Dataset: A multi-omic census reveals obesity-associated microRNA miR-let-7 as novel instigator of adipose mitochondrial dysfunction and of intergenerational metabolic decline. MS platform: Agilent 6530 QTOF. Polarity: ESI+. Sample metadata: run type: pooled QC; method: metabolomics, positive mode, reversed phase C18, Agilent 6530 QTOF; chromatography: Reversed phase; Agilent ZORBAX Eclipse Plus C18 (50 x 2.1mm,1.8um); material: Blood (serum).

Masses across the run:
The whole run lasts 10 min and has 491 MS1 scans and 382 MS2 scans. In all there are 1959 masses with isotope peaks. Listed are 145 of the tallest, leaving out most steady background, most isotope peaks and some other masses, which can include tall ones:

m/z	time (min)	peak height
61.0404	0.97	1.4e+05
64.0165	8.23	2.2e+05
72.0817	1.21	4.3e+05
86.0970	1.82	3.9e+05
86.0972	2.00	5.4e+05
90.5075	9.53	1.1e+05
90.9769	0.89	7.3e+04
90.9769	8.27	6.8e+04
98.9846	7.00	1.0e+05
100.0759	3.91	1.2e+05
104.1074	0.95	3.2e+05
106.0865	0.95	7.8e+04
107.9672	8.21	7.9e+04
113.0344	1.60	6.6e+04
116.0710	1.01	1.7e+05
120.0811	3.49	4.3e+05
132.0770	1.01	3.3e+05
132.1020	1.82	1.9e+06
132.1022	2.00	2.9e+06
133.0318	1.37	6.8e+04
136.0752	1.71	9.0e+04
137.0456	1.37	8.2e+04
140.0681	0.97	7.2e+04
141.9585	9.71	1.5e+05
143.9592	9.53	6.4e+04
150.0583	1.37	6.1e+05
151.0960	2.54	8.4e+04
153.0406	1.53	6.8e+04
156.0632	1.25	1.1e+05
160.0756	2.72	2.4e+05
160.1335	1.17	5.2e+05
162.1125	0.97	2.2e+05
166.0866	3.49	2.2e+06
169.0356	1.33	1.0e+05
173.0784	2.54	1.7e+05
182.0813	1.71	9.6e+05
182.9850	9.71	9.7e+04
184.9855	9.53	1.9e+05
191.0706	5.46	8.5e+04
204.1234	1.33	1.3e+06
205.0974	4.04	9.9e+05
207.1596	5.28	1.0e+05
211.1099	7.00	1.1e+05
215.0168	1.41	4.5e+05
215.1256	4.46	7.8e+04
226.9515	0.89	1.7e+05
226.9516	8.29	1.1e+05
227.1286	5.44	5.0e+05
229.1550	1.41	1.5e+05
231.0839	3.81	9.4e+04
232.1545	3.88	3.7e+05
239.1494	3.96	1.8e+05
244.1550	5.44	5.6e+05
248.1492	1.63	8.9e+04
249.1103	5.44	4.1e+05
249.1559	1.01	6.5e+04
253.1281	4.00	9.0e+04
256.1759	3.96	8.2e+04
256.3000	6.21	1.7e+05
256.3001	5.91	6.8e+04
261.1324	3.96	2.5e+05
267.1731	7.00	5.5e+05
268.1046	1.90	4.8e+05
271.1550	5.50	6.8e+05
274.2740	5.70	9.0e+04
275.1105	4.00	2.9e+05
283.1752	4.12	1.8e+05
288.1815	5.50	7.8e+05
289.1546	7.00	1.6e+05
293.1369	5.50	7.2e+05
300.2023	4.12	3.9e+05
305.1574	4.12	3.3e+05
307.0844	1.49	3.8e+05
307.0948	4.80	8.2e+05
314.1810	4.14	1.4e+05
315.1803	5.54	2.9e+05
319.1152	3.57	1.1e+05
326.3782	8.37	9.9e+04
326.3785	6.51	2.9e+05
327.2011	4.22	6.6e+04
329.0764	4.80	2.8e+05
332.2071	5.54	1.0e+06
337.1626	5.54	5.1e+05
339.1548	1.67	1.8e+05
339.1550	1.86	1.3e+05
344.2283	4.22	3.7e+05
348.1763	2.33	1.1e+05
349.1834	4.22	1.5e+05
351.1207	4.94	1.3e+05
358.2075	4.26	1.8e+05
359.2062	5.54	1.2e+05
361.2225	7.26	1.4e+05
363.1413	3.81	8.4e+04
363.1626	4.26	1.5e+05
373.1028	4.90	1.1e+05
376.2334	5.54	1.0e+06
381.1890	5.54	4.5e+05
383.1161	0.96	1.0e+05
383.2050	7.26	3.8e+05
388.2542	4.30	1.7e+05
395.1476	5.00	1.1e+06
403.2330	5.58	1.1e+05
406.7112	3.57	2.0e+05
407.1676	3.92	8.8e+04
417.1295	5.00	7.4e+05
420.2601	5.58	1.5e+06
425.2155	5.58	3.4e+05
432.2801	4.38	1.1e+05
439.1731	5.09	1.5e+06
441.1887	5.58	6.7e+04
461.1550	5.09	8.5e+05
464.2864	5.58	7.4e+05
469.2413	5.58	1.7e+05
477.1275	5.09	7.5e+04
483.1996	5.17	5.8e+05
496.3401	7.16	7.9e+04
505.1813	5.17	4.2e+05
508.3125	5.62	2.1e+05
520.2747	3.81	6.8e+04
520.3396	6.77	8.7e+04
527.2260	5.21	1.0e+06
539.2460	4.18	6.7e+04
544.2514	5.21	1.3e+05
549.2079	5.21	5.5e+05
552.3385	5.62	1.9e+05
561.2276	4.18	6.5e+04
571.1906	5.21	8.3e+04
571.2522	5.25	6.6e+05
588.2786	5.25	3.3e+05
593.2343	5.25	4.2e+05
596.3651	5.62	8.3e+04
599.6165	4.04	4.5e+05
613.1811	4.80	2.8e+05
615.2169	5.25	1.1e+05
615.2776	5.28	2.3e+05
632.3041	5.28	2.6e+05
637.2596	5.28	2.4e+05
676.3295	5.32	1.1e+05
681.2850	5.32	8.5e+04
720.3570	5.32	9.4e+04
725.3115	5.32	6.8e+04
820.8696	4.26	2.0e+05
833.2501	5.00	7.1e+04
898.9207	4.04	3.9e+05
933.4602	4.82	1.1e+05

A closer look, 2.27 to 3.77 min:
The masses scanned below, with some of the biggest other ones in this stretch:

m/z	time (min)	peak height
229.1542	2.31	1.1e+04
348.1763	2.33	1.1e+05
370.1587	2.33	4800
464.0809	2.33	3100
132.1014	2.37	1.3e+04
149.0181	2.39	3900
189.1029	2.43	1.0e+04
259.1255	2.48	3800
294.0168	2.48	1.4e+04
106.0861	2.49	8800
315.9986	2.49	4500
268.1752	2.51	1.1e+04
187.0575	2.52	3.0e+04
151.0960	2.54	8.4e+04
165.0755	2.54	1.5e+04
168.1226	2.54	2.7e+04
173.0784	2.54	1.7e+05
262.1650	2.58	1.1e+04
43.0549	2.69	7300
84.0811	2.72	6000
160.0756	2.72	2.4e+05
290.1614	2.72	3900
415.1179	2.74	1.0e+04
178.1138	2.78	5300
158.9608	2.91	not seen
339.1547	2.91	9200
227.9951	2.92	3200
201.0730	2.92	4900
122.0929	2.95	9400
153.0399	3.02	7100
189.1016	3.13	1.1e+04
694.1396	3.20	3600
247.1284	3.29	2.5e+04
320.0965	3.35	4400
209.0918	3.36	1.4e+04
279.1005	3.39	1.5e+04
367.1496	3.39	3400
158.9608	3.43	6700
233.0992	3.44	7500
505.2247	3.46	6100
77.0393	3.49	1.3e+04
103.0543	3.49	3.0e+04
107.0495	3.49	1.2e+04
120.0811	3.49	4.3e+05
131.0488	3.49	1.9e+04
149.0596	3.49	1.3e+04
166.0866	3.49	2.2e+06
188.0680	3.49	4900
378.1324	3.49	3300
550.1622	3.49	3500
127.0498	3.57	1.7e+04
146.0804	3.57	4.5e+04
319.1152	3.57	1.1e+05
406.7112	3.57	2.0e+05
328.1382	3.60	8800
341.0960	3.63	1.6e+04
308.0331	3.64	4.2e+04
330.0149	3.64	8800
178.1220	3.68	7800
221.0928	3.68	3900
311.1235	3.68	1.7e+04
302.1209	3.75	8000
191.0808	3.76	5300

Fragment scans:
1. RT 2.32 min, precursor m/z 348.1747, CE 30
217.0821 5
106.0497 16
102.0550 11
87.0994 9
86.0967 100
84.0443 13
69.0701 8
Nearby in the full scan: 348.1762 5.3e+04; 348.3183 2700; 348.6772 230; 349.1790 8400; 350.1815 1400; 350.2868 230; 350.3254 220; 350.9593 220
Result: [M+H]+ of C14H25N3O7; a weak lead is Ile-Glu-Ser, CCC(C)C(N)C(=O)NC(CCC(=O)O)C(=O)NC(CO)C(=O)O or something close to it. Confidence 0.55. Class: Polypeptides.
Annotated peaks: m/z 217.0821 C8H13N2O5+; m/z 106.0497 C3H8NO3+; m/z 102.0550 C4H8NO2+; m/z 86.0967 C5H12N+; m/z 84.0443 C4H6NO+; m/z 69.0701 C5H9+

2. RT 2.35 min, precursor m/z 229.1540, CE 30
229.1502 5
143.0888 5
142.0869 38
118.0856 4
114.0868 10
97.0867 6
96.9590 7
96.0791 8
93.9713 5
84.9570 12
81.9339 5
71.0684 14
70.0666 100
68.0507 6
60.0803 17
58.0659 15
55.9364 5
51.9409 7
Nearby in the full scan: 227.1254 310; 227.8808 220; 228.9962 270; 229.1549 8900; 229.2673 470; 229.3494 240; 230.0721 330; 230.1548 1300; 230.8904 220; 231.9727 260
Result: The ion is C11H21N2O3+.

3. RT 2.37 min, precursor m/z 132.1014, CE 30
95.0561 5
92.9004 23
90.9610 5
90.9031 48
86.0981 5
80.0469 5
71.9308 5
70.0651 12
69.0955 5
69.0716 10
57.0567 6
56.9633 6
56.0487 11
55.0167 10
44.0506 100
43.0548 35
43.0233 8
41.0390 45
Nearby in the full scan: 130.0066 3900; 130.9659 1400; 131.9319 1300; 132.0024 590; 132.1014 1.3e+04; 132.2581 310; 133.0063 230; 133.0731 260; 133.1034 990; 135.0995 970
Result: Best ion formula, uncertain: C6H14NO2+. This spectrum alone may not be enough to confirm it.

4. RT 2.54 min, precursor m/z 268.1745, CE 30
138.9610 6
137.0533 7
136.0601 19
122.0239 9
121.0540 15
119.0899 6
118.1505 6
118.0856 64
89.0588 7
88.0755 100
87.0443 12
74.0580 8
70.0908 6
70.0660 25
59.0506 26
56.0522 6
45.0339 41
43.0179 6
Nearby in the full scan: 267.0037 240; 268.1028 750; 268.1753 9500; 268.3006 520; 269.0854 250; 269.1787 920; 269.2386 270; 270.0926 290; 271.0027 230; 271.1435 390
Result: Best ion formula, uncertain: C11H26NO6+. Confidence 0.52.
Candidates for C11H25NO6 [M+H]+, with the chance of each: OCCNCCOCOCCOCCOCCO (0.16); something else (0.84)
Annotated peaks: m/z 136.0601 C4H10NO4+; m/z 118.0856 C5H12NO2+; m/z 89.0588 C4H9O2+; m/z 88.0755 C4H10NO+; m/z 87.0443 C4H7O2+; m/z 70.0660 C4H8N+; m/z 45.0339 C2H5O+; m/z 43.0179 C2H3O+

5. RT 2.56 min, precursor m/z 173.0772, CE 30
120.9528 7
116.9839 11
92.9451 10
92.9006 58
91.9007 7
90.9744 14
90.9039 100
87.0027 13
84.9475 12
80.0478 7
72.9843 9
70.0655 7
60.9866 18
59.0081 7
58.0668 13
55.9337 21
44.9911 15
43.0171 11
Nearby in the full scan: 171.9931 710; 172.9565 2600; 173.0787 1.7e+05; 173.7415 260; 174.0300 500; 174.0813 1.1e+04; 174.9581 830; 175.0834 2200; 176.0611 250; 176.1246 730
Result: Unknown.

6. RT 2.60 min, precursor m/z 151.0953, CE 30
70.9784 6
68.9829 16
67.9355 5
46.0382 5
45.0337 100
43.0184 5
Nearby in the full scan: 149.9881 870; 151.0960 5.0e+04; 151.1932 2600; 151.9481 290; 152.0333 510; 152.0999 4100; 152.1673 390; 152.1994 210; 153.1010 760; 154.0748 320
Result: The ion is C6H15O4+. This scan alone may not settle the call. Confidence 0.97.
Candidates for C6H14O4 [M+H]+, with the chance of each: Triethylene glycol, OCCOCCOCCO (0.13); 2,4-dimethoxybutane-1,3-diol, COCC(O)C(CO)OC (0.06); something else (0.81)
Annotated peaks: m/z 45.0337 C2H5O+; m/z 43.0184 C2H3O+

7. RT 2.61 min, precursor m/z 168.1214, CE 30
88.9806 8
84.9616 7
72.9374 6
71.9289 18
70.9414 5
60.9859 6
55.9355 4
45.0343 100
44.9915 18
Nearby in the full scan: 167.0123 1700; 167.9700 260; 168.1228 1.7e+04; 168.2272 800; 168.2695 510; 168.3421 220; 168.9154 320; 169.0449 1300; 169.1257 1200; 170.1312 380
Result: Comes out with scan 6, and the two masses fit one molecule, C6H14O4, as [M+H]+ there and [M+NH4]+ here. Tentatively Triethylene glycol, OCCOCCOCCO (C6H14O4, [M+NH4]+). This ion alone may not settle the call. Confidence 0.63.
Annotated peaks: m/z 45.0343 C2H5O+

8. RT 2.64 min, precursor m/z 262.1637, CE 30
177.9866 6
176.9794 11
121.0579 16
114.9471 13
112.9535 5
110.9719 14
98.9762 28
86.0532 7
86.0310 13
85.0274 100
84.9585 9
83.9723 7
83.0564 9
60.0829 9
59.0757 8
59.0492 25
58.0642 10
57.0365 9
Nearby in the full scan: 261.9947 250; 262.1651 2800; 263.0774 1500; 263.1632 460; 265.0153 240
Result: The ion is C12H24NO5+.

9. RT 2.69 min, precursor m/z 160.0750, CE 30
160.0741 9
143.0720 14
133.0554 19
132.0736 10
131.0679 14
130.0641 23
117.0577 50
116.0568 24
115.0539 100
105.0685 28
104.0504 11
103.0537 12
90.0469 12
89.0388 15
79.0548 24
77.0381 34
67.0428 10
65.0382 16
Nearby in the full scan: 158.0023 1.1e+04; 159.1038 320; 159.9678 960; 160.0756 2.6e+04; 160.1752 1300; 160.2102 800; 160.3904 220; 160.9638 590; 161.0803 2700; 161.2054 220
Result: Likely formula C10H9NO ([M+H]+, ion C10H10NO+). Confidence 0.96.
Candidates for C10H9NO [M+H]+, with the chance of each: 4-pyrrol-1-ylphenol, Oc1ccc(-n2cccc2)cc1 (0.16); 1H-1-benzazepin-8-ol, Oc1ccc2c(c1)NC=CC=C2 (0.04); something else (0.80)
Annotated peaks: m/z 160.0741 C10H10NO+ (precursor); m/z 117.0577 C8H7N+•; m/z 115.0539 C9H7+; m/z 104.0504 C7H6N+; m/z 103.0537 C8H7+; m/z 90.0469 C7H6+•; m/z 89.0388 C7H5+; m/z 79.0548 C6H7+; m/z 77.0381 C6H5+; m/z 65.0382 C5H5+

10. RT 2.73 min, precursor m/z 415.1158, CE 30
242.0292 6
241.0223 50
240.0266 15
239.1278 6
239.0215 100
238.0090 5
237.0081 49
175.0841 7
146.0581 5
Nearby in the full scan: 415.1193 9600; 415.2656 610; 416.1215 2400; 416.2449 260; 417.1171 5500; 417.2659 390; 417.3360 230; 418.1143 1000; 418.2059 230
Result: Tentative formulas, best first: C17H23N2O8S+ 0.29.

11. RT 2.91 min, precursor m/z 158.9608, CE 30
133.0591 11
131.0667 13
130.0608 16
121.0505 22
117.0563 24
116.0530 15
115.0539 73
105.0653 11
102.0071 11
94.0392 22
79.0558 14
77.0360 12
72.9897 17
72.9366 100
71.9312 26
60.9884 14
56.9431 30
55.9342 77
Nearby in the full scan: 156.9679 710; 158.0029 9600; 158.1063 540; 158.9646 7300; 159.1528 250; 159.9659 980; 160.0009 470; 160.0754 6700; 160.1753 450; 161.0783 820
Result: Not annotated.

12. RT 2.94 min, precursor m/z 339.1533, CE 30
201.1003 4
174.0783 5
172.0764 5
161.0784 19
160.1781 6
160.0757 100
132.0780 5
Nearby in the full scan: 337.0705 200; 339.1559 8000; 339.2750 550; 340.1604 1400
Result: Likely formula C16H22N2O6 ([M+H]+, ion C16H23N2O6+). Confidence 0.87.
Candidates for C16H22N2O6 [M+H]+, with the chance of each: OCC1OC(NCCc2c[nH]c3ccc(O)cc23)C(O)C(O)C1O (in silico) (0.08); O=CC(NCCc1c[nH]c2ccc(O)cc12)C(O)C(O)C(O)CO (in silico) (0.06); Desoxyfructo-serotonin, O=C(CNCCc1c[nH]c2ccc(O)cc12)C(O)C(O)C(O)CO (0.03); something else (0.83)
Annotated peaks: m/z 172.0764 C11H10NO+; m/z 160.0757 C10H10NO+

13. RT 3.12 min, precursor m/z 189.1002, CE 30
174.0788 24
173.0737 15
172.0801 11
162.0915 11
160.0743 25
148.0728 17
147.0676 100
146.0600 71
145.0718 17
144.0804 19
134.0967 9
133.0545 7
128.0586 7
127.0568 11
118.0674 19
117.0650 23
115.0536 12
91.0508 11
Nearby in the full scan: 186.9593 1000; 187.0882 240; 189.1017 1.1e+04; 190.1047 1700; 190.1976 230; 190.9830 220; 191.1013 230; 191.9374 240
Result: Likely calcium adduct ion: CaC5H17N4O+. Confidence 0.87.

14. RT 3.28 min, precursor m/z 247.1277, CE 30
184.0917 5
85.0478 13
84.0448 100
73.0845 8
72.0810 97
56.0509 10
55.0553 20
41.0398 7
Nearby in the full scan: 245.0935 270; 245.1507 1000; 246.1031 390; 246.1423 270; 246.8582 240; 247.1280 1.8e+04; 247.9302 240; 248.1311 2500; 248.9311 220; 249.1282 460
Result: Tentatively gamma-glutamylvaline, CC(C)C(NC(=O)CCC(N)C(=O)O)C(=O)O (C10H18N2O5, [M+H]+). Confidence 0.64. Class: Carboxylic acids and derivatives. This scan alone may not settle the call.
Candidates for C10H18N2O5 [M+H]+, with the chance of each: gamma-glutamylvaline, CC(C)C(NC(=O)CCC(N)C(=O)O)C(=O)O (0.64); something else (0.36)
Annotated peaks: m/z 84.0448 C4H6NO+; m/z 72.0810 C4H10N+; m/z 55.0553 C4H7+

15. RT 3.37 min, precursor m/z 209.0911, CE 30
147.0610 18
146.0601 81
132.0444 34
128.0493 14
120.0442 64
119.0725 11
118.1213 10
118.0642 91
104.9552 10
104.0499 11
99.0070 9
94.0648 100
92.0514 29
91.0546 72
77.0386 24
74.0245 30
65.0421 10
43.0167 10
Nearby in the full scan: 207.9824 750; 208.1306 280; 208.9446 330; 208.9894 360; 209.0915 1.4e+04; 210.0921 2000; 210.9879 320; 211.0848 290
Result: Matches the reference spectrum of Kynurenine. Formula C10H12N2O3, ion [M+H]+, structure Nc1ccccc1C(=O)CC(N)C(=O)O. Class: Organooxygen compounds.
Annotated peaks: m/z 146.0601 C9H8NO+; m/z 132.0444 C8H6NO+; m/z 128.0493 C9H6N+; m/z 120.0442 C7H6NO+ (*C(=O)c1ccccc1N); m/z 104.0499 C7H6N+; m/z 99.0070 C4H3O3+; m/z 94.0648 C6H8N+ (*c1ccccc1N); m/z 91.0546 C7H7+; m/z 77.0386 C6H5+ phenyl; m/z 74.0245 C2H4NO2+

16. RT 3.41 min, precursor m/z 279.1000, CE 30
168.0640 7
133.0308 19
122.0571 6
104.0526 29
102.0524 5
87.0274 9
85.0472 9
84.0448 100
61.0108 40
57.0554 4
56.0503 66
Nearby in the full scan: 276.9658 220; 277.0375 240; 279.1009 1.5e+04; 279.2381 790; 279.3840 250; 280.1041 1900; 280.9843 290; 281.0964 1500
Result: Level 3: C10H18N2O5S | [M+H]+ | gamma-Glutamylmethionine or isomer | CSCCC(N=C(O)CCC(N)C(=O)O)C(=O)O. Compound class: Organic acids and derivatives > Carboxylic acids and derivatives.
Annotated peaks: m/z 104.0526 C4H10NS+; m/z 87.0274 C4H7S+; m/z 84.0448 C4H6NO+; m/z 61.0108 C2H5S+; m/z 56.0503 C3H6N+

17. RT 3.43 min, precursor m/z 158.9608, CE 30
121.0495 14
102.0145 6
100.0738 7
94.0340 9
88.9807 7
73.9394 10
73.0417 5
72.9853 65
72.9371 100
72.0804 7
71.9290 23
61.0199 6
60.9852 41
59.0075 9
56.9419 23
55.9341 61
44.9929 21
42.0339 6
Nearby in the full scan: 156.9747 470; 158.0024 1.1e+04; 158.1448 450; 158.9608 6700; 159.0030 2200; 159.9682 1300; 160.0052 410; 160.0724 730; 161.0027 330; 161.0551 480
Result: Precursor loses H3PO4 to 60.9852.

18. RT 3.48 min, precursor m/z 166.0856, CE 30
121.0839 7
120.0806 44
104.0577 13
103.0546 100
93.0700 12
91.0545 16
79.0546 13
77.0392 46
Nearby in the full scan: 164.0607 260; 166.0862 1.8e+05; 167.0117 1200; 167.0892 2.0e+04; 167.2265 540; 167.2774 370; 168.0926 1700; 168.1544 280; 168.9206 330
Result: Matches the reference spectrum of Phenylalanine. Formula C9H11NO2, ion [M+H]+, structure C(N)(Cc1ccccc1)C(=O)O. (Organic acids and derivatives / Carboxylic acids and derivatives).
Annotated peaks: m/z 120.0806 C8H10N+ phenylalanine immonium; m/z 103.0546 C8H7+; m/z 93.0700 C7H9+ (*Cc1ccccc1); m/z 91.0545 C7H7+ benzyl/tropylium; m/z 79.0546 C6H7+ (*c1ccccc1); m/z 77.0392 C6H5+ phenyl

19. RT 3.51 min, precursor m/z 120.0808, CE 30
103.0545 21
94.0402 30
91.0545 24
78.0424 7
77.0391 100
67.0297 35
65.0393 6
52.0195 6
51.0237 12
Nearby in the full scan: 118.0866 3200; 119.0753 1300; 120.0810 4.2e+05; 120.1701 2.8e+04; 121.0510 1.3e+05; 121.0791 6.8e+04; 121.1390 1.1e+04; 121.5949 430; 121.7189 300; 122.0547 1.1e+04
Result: Appears at about the same time as scan 18, which has this ion among its fragments, so it may be a piece broken off in the ion source. Without that clue: The ion is C8H10N+. Confidence 1.00.
Annotated peaks: m/z 103.0545 C8H7+; m/z 91.0545 C7H7+; m/z 77.0391 C6H5+; m/z 65.0393 C5H5+; m/z 51.0237 C4H3+

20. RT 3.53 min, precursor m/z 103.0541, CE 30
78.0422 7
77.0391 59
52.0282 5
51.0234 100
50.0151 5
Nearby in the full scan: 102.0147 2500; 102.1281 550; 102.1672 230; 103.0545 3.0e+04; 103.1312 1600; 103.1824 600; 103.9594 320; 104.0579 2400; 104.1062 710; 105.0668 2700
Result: Appears at about the same time as scan 18, whose fragments include this mass, so it may be a piece formed before the scan. From this scan alone: The ion is C8H7+. Confidence 0.99.
Annotated peaks: m/z 77.0391 C6H5+; m/z 51.0234 C4H3+

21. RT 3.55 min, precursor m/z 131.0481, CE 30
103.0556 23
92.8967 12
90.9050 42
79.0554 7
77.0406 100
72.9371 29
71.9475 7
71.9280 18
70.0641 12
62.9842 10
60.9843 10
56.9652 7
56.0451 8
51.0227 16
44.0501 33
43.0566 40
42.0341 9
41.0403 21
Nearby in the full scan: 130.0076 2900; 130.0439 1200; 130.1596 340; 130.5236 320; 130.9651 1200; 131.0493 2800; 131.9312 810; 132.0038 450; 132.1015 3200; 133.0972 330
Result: Low-mass fragments fit 51.0227 C4H3+.

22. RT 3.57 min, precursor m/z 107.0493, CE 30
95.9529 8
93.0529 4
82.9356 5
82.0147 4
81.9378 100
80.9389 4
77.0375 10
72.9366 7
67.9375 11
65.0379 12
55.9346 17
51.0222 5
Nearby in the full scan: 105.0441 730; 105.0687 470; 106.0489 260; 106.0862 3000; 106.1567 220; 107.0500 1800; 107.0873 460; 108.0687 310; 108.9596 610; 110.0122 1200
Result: Best ion formula, uncertain: C7H7O+. This spectrum alone may not be enough to confirm it. Much of the strong signal is not assigned to this ion.

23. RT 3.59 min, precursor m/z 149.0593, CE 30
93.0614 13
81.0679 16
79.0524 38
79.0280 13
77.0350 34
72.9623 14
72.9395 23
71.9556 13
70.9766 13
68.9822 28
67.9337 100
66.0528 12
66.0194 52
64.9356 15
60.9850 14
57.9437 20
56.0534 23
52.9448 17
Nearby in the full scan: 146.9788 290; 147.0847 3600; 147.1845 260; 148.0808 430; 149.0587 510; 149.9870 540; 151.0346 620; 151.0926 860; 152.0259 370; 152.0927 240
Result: Best ion formula, uncertain: C9H9O2+. Much of the strong signal is not assigned to this ion.

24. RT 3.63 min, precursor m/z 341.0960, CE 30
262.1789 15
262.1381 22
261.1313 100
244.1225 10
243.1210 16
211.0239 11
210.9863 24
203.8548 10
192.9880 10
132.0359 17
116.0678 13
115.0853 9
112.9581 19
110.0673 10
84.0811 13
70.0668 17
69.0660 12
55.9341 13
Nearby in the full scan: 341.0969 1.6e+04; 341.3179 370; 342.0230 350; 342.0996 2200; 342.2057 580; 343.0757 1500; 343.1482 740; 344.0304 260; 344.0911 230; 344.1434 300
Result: Precursor loses HPO3 to 261.1313, H3PO4 to 243.1210. Low-mass fragments fit 84.0811 C5H10N+.

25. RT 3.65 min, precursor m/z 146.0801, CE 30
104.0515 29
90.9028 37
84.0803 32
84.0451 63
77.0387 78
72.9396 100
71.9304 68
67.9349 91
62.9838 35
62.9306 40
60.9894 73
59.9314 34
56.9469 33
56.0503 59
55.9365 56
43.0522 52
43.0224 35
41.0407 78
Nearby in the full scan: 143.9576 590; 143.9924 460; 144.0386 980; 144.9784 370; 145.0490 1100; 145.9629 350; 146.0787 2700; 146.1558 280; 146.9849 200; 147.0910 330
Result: Best ion formula, uncertain: C6H12NO3+. This spectrum alone may not be enough to confirm it. Much of the strong signal is not assigned to this ion.

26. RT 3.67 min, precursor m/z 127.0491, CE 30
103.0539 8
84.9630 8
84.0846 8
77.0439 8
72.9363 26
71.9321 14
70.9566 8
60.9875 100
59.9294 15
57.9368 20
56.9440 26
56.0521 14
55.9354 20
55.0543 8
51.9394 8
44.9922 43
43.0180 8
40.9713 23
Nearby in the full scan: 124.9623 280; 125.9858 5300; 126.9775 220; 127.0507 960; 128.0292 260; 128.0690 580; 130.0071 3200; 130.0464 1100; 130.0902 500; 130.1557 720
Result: Low-mass fragments fit 55.0543 C4H7+, 43.0180 C2H3O+.

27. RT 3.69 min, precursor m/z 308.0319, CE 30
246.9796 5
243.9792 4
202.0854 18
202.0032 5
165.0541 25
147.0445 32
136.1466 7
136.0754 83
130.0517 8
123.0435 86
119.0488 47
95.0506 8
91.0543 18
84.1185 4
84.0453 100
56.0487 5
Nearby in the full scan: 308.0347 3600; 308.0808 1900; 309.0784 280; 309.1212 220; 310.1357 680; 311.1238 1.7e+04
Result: Low-mass fragments fit 91.0543 C7H7+, 84.0453 C4H6NO+. Often a marker: 91.0543 (benzyl or tropylium), 84.0453 (glutamate or glutamine fragment); isomers are possible. Tentative formulas, best first: C14H11ClNO5+ 0.09.

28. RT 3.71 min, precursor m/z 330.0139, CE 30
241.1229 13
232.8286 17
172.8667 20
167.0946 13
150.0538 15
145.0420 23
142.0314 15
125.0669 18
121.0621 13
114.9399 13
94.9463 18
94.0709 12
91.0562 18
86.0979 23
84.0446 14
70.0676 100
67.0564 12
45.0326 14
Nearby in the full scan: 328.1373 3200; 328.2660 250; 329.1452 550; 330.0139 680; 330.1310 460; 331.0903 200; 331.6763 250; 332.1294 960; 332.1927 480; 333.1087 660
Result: Low-mass fragments fit 84.0446 C4H6NO+.

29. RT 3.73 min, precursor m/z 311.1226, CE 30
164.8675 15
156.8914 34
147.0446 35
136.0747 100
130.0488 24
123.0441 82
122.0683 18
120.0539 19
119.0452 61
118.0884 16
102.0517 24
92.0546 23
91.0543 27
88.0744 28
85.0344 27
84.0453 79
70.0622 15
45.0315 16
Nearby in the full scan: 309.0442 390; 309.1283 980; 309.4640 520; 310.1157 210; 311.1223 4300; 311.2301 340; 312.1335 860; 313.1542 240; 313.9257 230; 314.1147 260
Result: The ion is C14H19N2O6+.

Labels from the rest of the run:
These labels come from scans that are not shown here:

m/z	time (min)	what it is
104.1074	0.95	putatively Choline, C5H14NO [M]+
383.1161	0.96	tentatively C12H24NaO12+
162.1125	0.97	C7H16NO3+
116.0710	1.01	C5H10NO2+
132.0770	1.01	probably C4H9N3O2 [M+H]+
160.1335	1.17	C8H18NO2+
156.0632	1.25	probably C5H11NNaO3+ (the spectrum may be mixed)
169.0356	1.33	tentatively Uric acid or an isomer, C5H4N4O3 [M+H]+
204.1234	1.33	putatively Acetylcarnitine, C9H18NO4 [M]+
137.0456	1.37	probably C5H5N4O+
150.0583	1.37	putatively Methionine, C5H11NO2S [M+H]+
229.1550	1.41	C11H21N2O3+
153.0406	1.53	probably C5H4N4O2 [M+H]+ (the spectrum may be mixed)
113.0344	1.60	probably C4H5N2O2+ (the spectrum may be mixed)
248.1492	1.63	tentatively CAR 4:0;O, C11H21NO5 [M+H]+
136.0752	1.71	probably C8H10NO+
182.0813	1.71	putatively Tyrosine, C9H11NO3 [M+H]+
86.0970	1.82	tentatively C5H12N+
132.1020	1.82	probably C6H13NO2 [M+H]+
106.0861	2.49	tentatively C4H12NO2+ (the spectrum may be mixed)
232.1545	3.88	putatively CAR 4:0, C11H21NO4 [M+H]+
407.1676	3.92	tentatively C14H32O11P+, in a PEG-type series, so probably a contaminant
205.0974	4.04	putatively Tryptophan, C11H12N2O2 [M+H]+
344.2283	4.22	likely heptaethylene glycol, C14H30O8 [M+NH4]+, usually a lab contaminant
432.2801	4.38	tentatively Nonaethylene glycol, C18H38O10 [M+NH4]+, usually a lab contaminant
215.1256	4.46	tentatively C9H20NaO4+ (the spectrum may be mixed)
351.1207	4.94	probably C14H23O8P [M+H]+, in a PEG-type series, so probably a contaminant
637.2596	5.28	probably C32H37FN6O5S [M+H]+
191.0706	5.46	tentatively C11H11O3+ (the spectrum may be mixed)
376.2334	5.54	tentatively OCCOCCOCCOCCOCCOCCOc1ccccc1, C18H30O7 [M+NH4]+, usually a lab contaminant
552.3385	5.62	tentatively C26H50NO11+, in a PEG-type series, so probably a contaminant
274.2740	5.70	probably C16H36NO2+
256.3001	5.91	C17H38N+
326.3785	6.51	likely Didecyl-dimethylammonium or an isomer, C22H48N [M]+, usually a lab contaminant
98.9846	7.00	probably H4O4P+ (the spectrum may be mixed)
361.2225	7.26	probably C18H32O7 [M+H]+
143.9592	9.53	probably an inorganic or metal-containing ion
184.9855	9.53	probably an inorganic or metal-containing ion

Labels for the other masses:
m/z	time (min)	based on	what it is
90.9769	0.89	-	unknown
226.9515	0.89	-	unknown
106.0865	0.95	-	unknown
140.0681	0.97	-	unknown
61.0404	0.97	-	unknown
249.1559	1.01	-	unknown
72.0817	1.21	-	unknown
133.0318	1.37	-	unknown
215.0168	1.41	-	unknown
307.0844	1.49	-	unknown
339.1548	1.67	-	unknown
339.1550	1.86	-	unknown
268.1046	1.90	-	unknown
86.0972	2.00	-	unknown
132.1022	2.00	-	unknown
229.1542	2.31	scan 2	probably C11H21N2O3+
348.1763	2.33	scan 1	tentatively Ile-Glu-Ser or an isomer, C14H25N3O7 [M+H]+
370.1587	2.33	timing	probably [M+Na]+ of the molecule that gives 348.1763 (tentatively Ile-Glu-Ser or an isomer)
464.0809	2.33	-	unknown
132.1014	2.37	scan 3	tentatively C6H14NO2+
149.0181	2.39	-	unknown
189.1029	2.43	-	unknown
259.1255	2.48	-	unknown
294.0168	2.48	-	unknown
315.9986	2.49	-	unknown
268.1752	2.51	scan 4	tentatively C11H26NO6+
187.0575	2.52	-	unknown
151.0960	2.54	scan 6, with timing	probably [M+H]+ of the molecule that gives 168.1226 (tentatively Triethylene glycol), usually a lab contaminant
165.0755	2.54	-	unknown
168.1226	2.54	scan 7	tentatively Triethylene glycol, C6H14O4 [M+NH4]+, usually a lab contaminant
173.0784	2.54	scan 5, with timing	probably [M+Na]+ of the molecule that gives 168.1226 (tentatively Triethylene glycol), usually a lab contaminant
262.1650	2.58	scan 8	probably C12H24NO5+
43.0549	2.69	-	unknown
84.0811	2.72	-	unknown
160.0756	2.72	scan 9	probably C10H9NO [M+H]+
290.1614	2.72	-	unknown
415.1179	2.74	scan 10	unknown
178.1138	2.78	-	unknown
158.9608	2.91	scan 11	unknown
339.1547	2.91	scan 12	probably C16H22N2O6 [M+H]+
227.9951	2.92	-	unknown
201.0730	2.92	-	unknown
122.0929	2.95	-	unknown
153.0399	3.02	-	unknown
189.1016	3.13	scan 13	probably a calcium adduct ion
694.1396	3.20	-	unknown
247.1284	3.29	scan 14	tentatively gamma-glutamylvaline, C10H18N2O5 [M+H]+
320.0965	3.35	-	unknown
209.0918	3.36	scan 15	putatively Kynurenine, C10H12N2O3 [M+H]+
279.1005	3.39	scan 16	tentatively gamma-Glutamylmethionine or an isomer, C10H18N2O5S [M+H]+
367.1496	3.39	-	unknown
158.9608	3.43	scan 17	unknown
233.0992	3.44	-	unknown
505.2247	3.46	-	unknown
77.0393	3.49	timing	probably an in-source fragment of the molecule that gives 166.0866 (putatively Phenylalanine)
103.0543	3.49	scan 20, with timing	C8H7+, probably an in-source fragment of the molecule that gives 166.0866 (putatively Phenylalanine)
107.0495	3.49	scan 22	tentatively C7H7O+ (the spectrum may be mixed)
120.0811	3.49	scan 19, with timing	C8H10N+, probably an in-source fragment of the molecule that gives 166.0866 (putatively Phenylalanine)
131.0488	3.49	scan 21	unknown
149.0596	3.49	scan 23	tentatively C9H9O2+ (the spectrum may be mixed)
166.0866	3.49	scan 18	putatively Phenylalanine, C9H11NO2 [M+H]+
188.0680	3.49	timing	probably [M+Na]+ of the molecule that gives 166.0866 (putatively Phenylalanine)
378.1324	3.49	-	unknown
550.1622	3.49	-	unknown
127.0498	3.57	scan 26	unknown
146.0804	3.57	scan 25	tentatively C6H12NO3+ (the spectrum may be mixed)
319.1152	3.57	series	likely an ethoxylated polymer, one of a series with steps of C2H4O
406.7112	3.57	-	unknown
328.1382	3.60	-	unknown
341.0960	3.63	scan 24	unknown
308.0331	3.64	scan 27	unknown
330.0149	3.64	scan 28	unknown
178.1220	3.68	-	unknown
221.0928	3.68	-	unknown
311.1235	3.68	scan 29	probably C14H19N2O6+
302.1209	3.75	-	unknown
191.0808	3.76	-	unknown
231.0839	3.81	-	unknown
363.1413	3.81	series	likely an ethoxylated polymer, one of a series with steps of C2H4O
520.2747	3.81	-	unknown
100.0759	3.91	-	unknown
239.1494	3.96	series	likely an ethoxylated polymer, one of a series with steps of C2H4O
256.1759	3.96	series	likely an ethoxylated polymer, one of a series with steps of C2H4O
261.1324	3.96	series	likely an ethoxylated polymer, one of a series with steps of C2H4O
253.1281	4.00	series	likely an ethoxylated polymer, one of a series with steps of C2H4O
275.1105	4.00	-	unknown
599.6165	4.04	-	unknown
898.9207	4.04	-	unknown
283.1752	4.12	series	likely an ethoxylated polymer, one of a series with steps of C2H4O
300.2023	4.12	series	likely an ethoxylated polymer, one of a series with steps of C2H4O
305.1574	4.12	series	likely an ethoxylated polymer, one of a series with steps of C2H4O
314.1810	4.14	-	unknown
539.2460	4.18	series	likely an ethoxylated polymer, one of a series with steps of C2H4O
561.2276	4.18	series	likely an ethoxylated polymer, one of a series with steps of C2H4O
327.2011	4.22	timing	probably [M+H]+ of the molecule that gives 344.2283 (likely heptaethylene glycol), usually a lab contaminant
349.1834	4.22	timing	probably [M+Na]+ of the molecule that gives 344.2283 (likely heptaethylene glycol), usually a lab contaminant
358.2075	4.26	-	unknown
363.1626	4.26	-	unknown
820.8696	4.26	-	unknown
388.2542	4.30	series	likely an ethoxylated polymer, one of a series with steps of C2H4O
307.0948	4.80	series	likely an ethoxylated polymer, one of a series with steps of C2H4O
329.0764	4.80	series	likely an ethoxylated polymer, one of a series with steps of C2H4O
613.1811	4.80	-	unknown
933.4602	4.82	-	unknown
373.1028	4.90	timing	probably [M+Na]+ of the molecule that gives 351.1207 (C14H23O8P), in a PEG-type series, so probably a contaminant
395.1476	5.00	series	likely an ethoxylated polymer, one of a series with steps of C2H4O
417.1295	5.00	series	likely an ethoxylated polymer, one of a series with steps of C2H4O
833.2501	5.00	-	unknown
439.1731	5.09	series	likely an ethoxylated polymer, one of a series with steps of C2H4O
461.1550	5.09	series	likely an ethoxylated polymer, one of a series with steps of C2H4O
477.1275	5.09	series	likely an ethoxylated polymer, one of a series with steps of C2H4O
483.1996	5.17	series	likely an ethoxylated polymer, one of a series with steps of C2H4O
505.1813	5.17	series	likely an ethoxylated polymer, one of a series with steps of C2H4O
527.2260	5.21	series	likely an ethoxylated polymer, one of a series with steps of C2H4O
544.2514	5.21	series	likely an ethoxylated polymer, one of a series with steps of C2H4O
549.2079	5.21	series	likely an ethoxylated polymer, one of a series with steps of C2H4O
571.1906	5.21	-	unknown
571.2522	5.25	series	likely an ethoxylated polymer, one of a series with steps of C2H4O
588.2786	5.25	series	likely an ethoxylated polymer, one of a series with steps of C2H4O
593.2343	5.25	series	likely an ethoxylated polymer, one of a series with steps of C2H4O
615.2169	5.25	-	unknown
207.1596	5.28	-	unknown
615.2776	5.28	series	likely an ethoxylated polymer, one of a series with steps of C2H4O
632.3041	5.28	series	likely an ethoxylated polymer, one of a series with steps of C2H4O
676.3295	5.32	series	likely an ethoxylated polymer, one of a series with steps of C2H4O
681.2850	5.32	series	likely an ethoxylated polymer, one of a series with steps of C2H4O
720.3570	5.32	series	likely an ethoxylated polymer, one of a series with steps of C2H4O
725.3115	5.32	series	likely an ethoxylated polymer, one of a series with steps of C2H4O
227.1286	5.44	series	likely an ethoxylated polymer, one of a series with steps of C2H4O
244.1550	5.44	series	likely an ethoxylated polymer, one of a series with steps of C2H4O
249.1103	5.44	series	likely an ethoxylated polymer, one of a series with steps of C2H4O
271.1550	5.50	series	likely an ethoxylated polymer, one of a series with steps of C2H4O
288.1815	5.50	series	likely an ethoxylated polymer, one of a series with steps of C2H4O
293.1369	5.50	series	likely an ethoxylated polymer, one of a series with steps of C2H4O
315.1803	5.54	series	likely an ethoxylated polymer, one of a series with steps of C2H4O
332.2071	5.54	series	likely an ethoxylated polymer, one of a series with steps of C2H4O
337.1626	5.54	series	likely an ethoxylated polymer, one of a series with steps of C2H4O
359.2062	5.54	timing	probably [M+H]+ of the molecule that gives 376.2334 (tentatively OCCOCCOCCOCCOCCOCCOc1ccccc1), usually a lab contaminant
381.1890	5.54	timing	probably [M+Na]+ of the molecule that gives 376.2334 (tentatively OCCOCCOCCOCCOCCOCCOc1ccccc1), usually a lab contaminant
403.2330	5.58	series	likely an ethoxylated polymer, one of a series with steps of C2H4O
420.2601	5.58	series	likely an ethoxylated polymer, one of a series with steps of C2H4O
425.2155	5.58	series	likely an ethoxylated polymer, one of a series with steps of C2H4O
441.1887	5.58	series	likely an ethoxylated polymer, one of a series with steps of C2H4O
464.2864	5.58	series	likely an ethoxylated polymer, one of a series with steps of C2H4O
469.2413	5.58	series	likely an ethoxylated polymer, one of a series with steps of C2H4O
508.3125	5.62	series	likely an ethoxylated polymer, one of a series with steps of C2H4O
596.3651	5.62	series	likely an ethoxylated polymer, one of a series with steps of C2H4O
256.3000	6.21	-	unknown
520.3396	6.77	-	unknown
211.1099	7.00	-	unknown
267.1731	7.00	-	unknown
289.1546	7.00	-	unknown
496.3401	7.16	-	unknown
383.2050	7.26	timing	probably [M+Na]+ of the molecule that gives 361.2225 (C18H32O7)
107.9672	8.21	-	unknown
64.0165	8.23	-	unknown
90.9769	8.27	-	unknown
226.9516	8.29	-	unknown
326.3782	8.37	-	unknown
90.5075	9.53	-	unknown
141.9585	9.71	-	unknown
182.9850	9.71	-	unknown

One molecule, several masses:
- At 2.33 min, 2 masses probably come from one molecule, tentatively Ile-Glu-Ser or an isomer (C14H25N3O7): 348.1763 [M+H]+ and 370.1587 [M+Na]+.
- At 2.54 min, 3 masses probably come from one molecule, tentatively Triethylene glycol (C6H14O4), usually a lab contaminant: 168.1226 [M+NH4]+, 151.0960 [M+H]+ and 173.0784 [M+Na]+.
- At 3.49 min, 5 masses probably come from one molecule, putatively Phenylalanine (C9H11NO2): 166.0866 [M+H]+, 188.0680 [M+Na]+, 77.0393 fragment, 103.0543 fragment and 120.0811 fragment.
- At 4.22 min, 3 masses probably come from one molecule, likely heptaethylene glycol (C14H30O8), usually a lab contaminant: 344.2283 [M+NH4]+, 327.2011 [M+H]+ and 349.1834 [M+Na]+.
- At 4.94 min, 2 masses probably come from one molecule, C14H23O8P, in a PEG-type series, so probably a contaminant: 351.1207 [M+H]+ and 373.1028 [M+Na]+.
- At 5.54 min, 3 masses probably come from one molecule, tentatively OCCOCCOCCOCCOCCOCCOc1ccccc1 (C18H30O7), usually a lab contaminant: 376.2334 [M+NH4]+, 359.2062 [M+H]+ and 381.1890 [M+Na]+.
- At 7.26 min, 2 masses probably come from one molecule, C18H32O7: 361.2225 [M+H]+ and 383.2050 [M+Na]+.